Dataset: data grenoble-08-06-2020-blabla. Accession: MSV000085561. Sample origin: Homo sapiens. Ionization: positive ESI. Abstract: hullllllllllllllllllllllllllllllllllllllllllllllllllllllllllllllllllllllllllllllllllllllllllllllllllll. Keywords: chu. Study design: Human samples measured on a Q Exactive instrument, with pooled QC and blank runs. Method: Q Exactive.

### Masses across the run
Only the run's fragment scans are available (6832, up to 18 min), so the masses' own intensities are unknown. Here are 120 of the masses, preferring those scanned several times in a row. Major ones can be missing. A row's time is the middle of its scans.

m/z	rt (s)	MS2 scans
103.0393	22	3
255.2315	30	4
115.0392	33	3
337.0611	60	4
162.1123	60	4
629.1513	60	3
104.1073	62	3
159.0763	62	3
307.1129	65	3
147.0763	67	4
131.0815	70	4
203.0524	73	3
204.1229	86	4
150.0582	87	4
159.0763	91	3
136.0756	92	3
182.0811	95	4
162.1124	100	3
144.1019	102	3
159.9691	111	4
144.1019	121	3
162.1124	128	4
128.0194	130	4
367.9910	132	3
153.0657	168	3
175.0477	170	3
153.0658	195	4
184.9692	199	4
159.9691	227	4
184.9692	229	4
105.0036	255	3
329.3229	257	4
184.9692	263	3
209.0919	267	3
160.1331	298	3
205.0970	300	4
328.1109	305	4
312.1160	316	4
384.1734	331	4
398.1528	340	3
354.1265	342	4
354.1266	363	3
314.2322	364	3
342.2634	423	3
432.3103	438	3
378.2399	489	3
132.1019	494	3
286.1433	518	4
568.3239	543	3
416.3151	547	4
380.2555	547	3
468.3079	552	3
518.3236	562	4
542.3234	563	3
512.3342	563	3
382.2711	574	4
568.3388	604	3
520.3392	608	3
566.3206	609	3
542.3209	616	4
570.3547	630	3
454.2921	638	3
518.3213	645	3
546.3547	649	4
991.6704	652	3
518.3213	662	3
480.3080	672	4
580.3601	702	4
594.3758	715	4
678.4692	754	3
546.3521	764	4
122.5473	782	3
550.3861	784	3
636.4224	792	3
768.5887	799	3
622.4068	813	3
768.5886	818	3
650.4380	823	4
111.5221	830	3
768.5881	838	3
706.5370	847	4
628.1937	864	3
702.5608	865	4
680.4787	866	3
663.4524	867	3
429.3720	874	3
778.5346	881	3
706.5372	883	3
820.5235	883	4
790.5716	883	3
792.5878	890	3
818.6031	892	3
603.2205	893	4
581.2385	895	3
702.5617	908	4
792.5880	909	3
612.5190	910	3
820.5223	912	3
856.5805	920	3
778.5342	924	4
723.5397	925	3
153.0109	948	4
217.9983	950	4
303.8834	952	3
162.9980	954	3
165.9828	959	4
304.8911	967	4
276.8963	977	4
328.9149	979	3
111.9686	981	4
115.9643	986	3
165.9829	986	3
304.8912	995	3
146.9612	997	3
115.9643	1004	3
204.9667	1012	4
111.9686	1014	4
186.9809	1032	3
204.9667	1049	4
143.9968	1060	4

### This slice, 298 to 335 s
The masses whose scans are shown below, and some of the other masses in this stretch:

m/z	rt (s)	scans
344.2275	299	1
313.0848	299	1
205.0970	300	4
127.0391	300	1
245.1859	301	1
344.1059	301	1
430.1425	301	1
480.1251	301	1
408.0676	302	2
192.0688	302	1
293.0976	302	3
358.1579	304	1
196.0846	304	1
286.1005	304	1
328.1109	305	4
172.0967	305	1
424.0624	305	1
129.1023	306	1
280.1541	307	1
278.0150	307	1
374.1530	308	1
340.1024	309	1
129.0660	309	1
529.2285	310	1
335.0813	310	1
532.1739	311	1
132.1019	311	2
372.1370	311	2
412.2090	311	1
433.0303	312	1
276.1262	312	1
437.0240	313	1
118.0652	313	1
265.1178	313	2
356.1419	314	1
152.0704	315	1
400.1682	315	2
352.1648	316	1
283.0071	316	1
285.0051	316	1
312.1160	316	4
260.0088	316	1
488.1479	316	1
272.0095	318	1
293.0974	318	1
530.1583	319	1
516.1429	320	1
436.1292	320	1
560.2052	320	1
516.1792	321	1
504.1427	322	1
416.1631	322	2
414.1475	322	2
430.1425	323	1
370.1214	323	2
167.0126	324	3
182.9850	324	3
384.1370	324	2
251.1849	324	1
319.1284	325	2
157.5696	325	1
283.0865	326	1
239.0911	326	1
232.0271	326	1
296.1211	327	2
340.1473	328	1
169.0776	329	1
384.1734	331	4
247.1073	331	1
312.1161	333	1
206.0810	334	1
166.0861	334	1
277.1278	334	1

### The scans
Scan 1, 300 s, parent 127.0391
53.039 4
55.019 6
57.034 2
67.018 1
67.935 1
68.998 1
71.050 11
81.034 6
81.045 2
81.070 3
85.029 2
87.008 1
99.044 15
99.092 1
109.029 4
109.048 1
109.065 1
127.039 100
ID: Ion formula C6H7O3+; adduct and structure open.
Peak assignments:
  53.039: C4H5+ loss of C2H2O3
  55.019: C3H3O+ loss of C3H4O2
  57.034: C3H5O+ loss of C3H2O2
  67.018: C4H3O+ loss of C2H4O2
  68.998: C3HO2+ loss of C3H6O
  71.050: C4H7O+ loss of C2O2
  81.034: C5H5O+ loss of CH2O2
  85.029: C4H5O2+ loss of C2H2O
  87.008: C3H3O3+ loss of C3H4
  99.044: C5H7O2+ loss of CO
  109.029: C6H5O2+ loss of H2O
  127.039: precursor

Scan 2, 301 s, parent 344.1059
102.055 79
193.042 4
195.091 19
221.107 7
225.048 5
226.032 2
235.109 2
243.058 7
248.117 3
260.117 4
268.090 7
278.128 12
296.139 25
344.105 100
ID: Likely calcium adduct ion: CaC15H25O4Cl+.

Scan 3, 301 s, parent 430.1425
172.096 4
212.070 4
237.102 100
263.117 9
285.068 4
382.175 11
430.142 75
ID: C21H24N3O5S+; most likely C21H23N3O5S as [M+H]+. No structure assigned.

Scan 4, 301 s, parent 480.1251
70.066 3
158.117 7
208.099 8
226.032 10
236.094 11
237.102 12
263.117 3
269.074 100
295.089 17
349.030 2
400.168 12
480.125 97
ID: C21H26N3O6S2+; most likely C21H25N3O6S2 as [M+H]+. No structure assigned.

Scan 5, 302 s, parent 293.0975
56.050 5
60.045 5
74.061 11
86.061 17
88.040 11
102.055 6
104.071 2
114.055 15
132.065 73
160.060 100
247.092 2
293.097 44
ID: [M+H]+, C10H16N2O8, O=C(O)CN(CCN(CC(=O)O)CC(=O)O)CC(=O)O, EDTA [level 2].
Peak assignments:
  56.050: C3H6N+
  60.045: C2H6NO+
  74.061: C3H8NO+
  86.061: C4H8NO+
  88.040: C3H6NO2+
  102.055: C4H8NO2+
  104.071: C4H10NO2+
  114.055: C5H8NO2+
  132.065: C5H10NO3+
  160.060: C6H10NO4+
  247.092: C9H15N2O6+ loss of CH2O2
  293.097: precursor

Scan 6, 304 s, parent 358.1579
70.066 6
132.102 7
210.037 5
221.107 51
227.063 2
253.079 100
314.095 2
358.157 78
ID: C19H24N3O2S+; most likely C19H23N3O2S as [M+H]+. No structure assigned.

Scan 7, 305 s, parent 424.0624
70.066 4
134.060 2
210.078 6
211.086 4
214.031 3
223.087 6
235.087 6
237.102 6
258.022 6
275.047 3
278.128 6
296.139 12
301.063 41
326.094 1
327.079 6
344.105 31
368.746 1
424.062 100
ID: Fragments with one fitting formula: 134.060 C8H8NO+, 70.066 C4H8N+.

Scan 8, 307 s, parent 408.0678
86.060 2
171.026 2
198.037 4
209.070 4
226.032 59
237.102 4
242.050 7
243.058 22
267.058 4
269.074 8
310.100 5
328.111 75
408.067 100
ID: Ranked ion formulas (unconfirmed): C20H21Cl2NO2P+ 0.17.

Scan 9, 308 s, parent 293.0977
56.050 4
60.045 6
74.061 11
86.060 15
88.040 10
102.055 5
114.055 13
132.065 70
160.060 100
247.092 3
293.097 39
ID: [M+H]+ of EDTA (C10H16N2O8); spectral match. O=C(O)CN(CCN(CC(=O)O)CC(=O)O)CC(=O)O.
Peak assignments:
  56.050: C3H6N+
  60.045: C2H6NO+
  74.061: C3H8NO+
  86.060: C4H8NO+
  88.040: C3H6NO2+
  102.055: C4H8NO2+
  114.055: C5H8NO2+
  132.065: C5H10NO3+
  160.060: C6H10NO4+
  293.097: precursor

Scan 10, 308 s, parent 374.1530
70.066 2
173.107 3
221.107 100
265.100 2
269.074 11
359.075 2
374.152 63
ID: C19H24N3O3S+; most likely C19H23N3O3S as [M+H]+. No structure assigned.
Peak assignments:
  221.107: C15H13N2+
  374.152: precursor

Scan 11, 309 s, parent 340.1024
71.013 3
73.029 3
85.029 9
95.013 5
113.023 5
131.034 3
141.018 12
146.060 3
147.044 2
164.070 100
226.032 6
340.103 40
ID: C15H18NO8+; most likely C15H17NO8 as [M+H]+. No structure assigned.
Possible structures for C15H17NO8 [M+H]+ (probability):
  0.29 O=C1CCc2cc(OC3OC(C(=O)O)C(O)C(O)C3O)ccc2N1
  0.04 C=CC(=O)Nc1ccc(OC2OC(C(=O)O)C(O)C(O)C2O)cc1
  0.04 5-Hydroxy-6-methoxyindole glucuronide, COc1cc2[nH]ccc2cc1OC1OC(C(=O)O)C(O)C(O)C1O
  0.63 other
Peak assignments:
  85.029: C4H5O2+
  95.013: C5H3O2+
  113.023: C5H5O3+
  141.018: C6H5O4+
  164.070: C9H10NO2+
  340.103: precursor

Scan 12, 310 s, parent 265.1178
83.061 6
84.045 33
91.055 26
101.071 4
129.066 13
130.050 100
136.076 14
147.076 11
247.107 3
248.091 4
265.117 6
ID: [M+H]+ of Phenylacetylglutamine (C13H16N2O4); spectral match. C(=O)(O)C(CCC(=N)O)N=C(O)Cc1ccccc1.
Peak assignments:
  83.061: C4H7N2+
  84.045: C4H6NO+
  91.055: C7H7+ benzyl/tropylium
  101.071: C4H9N2O+
  129.066: C5H9N2O2+
  130.050: C5H8NO3+
  136.076: C8H10NO+
  147.076: C5H11N2O3+
  265.117: precursor

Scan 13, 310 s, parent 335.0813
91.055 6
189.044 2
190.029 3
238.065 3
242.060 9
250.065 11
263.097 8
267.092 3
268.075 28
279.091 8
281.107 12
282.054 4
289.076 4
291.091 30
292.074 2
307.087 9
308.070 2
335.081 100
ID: Mass differences fit CO to 307.087, CH2O2 to 289.076. Fragments with one fitting formula: 91.055 C7H7+. Possible markers: 91.055 (benzyl or tropylium).

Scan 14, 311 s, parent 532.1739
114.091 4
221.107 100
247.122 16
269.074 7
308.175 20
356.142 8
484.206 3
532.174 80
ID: C25H30N3O8S+; most likely C25H29N3O8S as [M+H]+. No structure assigned. Likely class: Benzothiazepines.
Possible structures for C25H29N3O8S [M+H]+ (probability):
  0.13 O=C(O)C1OC(OCCN2CCN(C3=Nc4ccccc4[S+]([O-])c4ccccc43)CC2)C(O)C(O)C1O (in silico)
  0.87 other
Peak assignments:
  221.107: C15H13N2+
  532.174: precursor

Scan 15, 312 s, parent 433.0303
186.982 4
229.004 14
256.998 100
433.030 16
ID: C15H15Cl2N4O7+; most likely C15H14Cl2N4O7 as [M+H]+. No structure assigned.
Possible structures for C15H14Cl2N4O7 [M+H]+ (probability):
  0.46 Nc1nc(=O)c(-c2cccc(Cl)c2Cl)nn1C1OC(C(=O)O)C(O)C(O)C1O
  0.06 Nc1nnc(-c2cccc(Cl)c2Cl)c(=O)n1C1OC(C(=O)O)C(O)C(O)C1O (in silico)
  0.48 other
Peak assignments:
  186.982: C7H5Cl2N2+
  229.004: C7H11Cl2O4+
  256.998: C8H11Cl2O5+
  433.030: precursor

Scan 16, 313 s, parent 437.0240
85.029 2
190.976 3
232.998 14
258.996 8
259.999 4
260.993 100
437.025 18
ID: Ranked ion formulas (unconfirmed): C12H13N4O12S+ 0.21. Mass differences fit C6H8O6 to 260.993.

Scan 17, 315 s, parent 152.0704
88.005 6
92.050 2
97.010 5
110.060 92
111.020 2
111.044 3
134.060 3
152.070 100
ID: Acetaminophen, C8H9NO2, [M+H]+, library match (level 2). SMILES c1cc(NC(C)=O)ccc1O The spectrum does not separate it from 3-Acetamidophenol (CC(=O)Nc1cccc(O)c1).
Peak assignments:
  92.050: C6H6N+ loss of C2H4O2
  110.060: C6H8NO+ loss of C2H2O
  111.044: C6H7O2+ loss of C2H3N
  134.060: C8H8NO+ loss of H2O
  152.070: precursor

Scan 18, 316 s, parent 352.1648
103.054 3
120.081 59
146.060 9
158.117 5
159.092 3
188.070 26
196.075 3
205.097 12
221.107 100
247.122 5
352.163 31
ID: [M+H]+ of C20H21N3O3; probably H-phe-trp-oh, NC(Cc1ccccc1)C(=O)NC(Cc1c[nH]c2ccccc12)C(=O)O or a near isomer.

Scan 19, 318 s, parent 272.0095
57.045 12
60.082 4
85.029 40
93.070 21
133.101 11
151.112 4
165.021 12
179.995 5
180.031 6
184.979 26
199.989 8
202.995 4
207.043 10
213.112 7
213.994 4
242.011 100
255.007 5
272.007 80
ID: Fragments with one fitting formula: 85.029 C4H5O2+. Possible markers: 85.029 (the acylcarnitine marker).

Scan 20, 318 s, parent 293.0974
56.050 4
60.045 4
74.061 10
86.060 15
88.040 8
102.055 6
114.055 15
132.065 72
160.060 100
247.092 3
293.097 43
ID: Neutral formula C10H16N2O8 ([M+H]+); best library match EDTA, SMILES O=C(O)CN(CCN(CC(=O)O)CC(=O)O)CC(=O)O. No standard was run, so an isomer is possible.
Peak assignments:
  56.050: C3H6N+
  60.045: C2H6NO+
  74.061: C3H8NO+
  86.060: C4H8NO+
  88.040: C3H6NO2+
  102.055: C4H8NO2+
  114.055: C5H8NO2+
  132.065: C5H10NO3+
  160.060: C6H10NO4+
  293.097: precursor

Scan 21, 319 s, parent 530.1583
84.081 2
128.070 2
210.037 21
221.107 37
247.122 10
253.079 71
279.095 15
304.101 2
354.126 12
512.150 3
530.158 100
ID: C25H28N3O8S+; most likely C25H27N3O8S as [M+H]+. No structure assigned.

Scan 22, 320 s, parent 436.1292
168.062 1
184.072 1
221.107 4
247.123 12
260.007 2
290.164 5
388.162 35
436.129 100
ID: Ion formula C21H23N3NaO4S+; adduct and structure open. This ion alone may not settle the call.

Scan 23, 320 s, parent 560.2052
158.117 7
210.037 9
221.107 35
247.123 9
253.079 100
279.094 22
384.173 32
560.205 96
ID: C27H34N3O8S+; most likely C27H33N3O8S as [M+H]+. No structure assigned.
Possible structures for C27H33N3O8S [M+H]+ (probability):
  0.22 O=C(O)C1OC(OCCOCCN2CCN(C3=Nc4ccccc4Sc4ccccc43)CC2)C(O)C(O)C1O (in silico)
  0.03 O=COC1OC(OCCOCCN2CCN(C3=Nc4ccccc4Sc4ccccc43)CC2)C(O)C(O)C1O
  0.75 other
Peak assignments:
  158.117: C8H16NO2+
  247.123: C17H15N2+
  560.205: precursor

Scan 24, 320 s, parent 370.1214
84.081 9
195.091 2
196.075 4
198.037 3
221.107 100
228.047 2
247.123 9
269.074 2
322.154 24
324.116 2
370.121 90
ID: C19H20N3O3S+; most likely C19H19N3O3S as [M+H]+. No structure assigned. Likely class: Benzothiazepines.
Possible structures for C19H19N3O3S [M+H]+ (probability):
  0.22 O=C(O)CN1CCN(C2=Nc3ccccc3S(=O)c3ccccc32)CC1 (in silico)
  0.78 other
Peak assignments:
  84.081: C5H10N+
  221.107: C15H13N2+
  247.123: C17H15N2+
  370.121: precursor

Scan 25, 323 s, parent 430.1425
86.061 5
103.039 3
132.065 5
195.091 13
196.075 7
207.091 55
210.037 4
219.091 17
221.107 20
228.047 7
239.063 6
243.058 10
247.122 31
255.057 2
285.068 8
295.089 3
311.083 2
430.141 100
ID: Fragments with one fitting formula: 103.039 C4H7O3+, 86.061 C4H8NO+.

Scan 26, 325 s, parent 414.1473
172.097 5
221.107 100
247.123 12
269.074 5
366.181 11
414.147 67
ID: C21H24N3O4S+; most likely C21H23N3O4S as [M+H]+. No structure assigned.

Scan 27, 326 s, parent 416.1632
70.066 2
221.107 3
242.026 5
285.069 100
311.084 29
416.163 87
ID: C21H26N3O4S+; most likely C21H25N3O4S as [M+H]+. No structure assigned.

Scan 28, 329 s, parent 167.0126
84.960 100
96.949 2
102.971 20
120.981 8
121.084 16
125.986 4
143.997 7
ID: Likely inorganic or metal-containing ion.

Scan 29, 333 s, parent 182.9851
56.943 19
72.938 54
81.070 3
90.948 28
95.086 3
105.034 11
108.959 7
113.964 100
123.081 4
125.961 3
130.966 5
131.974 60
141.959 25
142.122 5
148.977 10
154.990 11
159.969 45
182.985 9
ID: Likely inorganic or metal-containing ion.

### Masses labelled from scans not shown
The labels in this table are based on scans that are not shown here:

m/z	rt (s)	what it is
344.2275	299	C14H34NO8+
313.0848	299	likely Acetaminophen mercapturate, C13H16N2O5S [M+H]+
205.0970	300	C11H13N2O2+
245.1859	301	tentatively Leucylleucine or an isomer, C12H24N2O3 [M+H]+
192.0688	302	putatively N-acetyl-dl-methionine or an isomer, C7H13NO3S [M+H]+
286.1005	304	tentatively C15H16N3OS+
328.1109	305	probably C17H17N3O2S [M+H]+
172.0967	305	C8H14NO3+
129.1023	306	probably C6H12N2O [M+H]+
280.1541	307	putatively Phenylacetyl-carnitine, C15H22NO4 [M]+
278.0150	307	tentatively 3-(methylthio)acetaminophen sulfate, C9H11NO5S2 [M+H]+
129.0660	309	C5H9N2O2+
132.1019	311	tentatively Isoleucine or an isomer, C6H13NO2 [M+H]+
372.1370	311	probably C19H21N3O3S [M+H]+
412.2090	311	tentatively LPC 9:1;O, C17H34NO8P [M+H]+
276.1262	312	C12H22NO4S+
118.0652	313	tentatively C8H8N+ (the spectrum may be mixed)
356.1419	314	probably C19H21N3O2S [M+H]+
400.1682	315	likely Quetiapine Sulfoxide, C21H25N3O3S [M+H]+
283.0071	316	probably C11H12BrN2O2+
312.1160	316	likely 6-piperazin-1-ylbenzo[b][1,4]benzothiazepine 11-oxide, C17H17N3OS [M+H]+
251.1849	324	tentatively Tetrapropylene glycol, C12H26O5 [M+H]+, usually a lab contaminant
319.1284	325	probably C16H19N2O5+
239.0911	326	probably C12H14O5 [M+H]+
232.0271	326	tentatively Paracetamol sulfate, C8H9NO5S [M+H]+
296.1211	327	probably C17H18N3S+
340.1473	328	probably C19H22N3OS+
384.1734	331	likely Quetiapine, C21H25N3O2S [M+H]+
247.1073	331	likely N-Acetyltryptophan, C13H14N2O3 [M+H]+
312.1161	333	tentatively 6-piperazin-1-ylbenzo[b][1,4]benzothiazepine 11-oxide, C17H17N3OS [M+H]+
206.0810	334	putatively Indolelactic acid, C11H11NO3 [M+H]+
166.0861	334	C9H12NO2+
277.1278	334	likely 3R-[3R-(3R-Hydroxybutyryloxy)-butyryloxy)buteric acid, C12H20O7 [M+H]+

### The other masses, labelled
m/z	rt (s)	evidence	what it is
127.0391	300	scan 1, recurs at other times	C6H7O3+ (perhaps background, or a peak's tail)
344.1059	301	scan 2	probably a calcium adduct ion
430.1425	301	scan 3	probably C21H23N3O5S [M+H]+
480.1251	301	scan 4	probably C21H25N3O6S2 [M+H]+
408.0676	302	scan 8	unlabelled
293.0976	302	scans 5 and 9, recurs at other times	putatively EDTA, C10H16N2O8 [M+H]+, usually a lab contaminant (perhaps background, or a peak's tail)
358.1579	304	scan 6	probably C19H23N3O2S [M+H]+
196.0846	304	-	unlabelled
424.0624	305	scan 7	unlabelled
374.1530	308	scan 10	probably C19H23N3O3S [M+H]+
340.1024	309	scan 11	probably C15H17NO8 [M+H]+
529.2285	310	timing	probably [2M+H]+ of the molecule that gives 265.1178 (putatively Phenylacetylglutamine)
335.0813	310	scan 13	unlabelled
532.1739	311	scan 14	probably C25H29N3O8S [M+H]+
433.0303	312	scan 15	probably C15H14Cl2N4O7 [M+H]+
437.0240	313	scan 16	unlabelled
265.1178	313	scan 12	putatively Phenylacetylglutamine, C13H16N2O4 [M+H]+
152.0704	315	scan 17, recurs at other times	putatively Acetaminophen or an isomer, C8H9NO2 [M+H]+ (perhaps background, or a peak's tail)
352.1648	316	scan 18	likely H-phe-trp-oh or an isomer, C20H21N3O3 [M+H]+
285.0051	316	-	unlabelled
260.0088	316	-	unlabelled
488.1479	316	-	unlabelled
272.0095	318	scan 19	unlabelled
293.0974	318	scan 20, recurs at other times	putatively EDTA, C10H16N2O8 [M+H]+, usually a lab contaminant (perhaps background, or a peak's tail)
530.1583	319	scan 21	probably C25H27N3O8S [M+H]+
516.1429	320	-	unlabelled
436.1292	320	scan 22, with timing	probably [M+Na]+ of the molecule that gives 414.1475 (C21H23N3O4S)
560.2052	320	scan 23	probably C27H33N3O8S [M+H]+
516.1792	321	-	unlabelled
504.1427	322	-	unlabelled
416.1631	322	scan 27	probably C21H25N3O4S [M+H]+
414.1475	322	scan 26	probably C21H23N3O4S [M+H]+
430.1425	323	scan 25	unlabelled
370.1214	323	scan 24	probably C19H19N3O3S [M+H]+
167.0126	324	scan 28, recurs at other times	probably an inorganic or metal-containing ion (perhaps background, or a peak's tail)
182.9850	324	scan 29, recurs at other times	probably an inorganic or metal-containing ion (perhaps background, or a peak's tail)
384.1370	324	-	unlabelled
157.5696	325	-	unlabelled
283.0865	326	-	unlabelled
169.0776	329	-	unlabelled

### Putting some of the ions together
- At 313 s, 2 masses probably come from one molecule, putatively Phenylacetylglutamine (C13H16N2O4): 265.1178 [M+H]+ and 529.2285 [2M+H]+.
- At 322 s, 2 masses probably come from one molecule, C21H23N3O4S: 414.1475 [M+H]+ and 436.1292 [M+Na]+.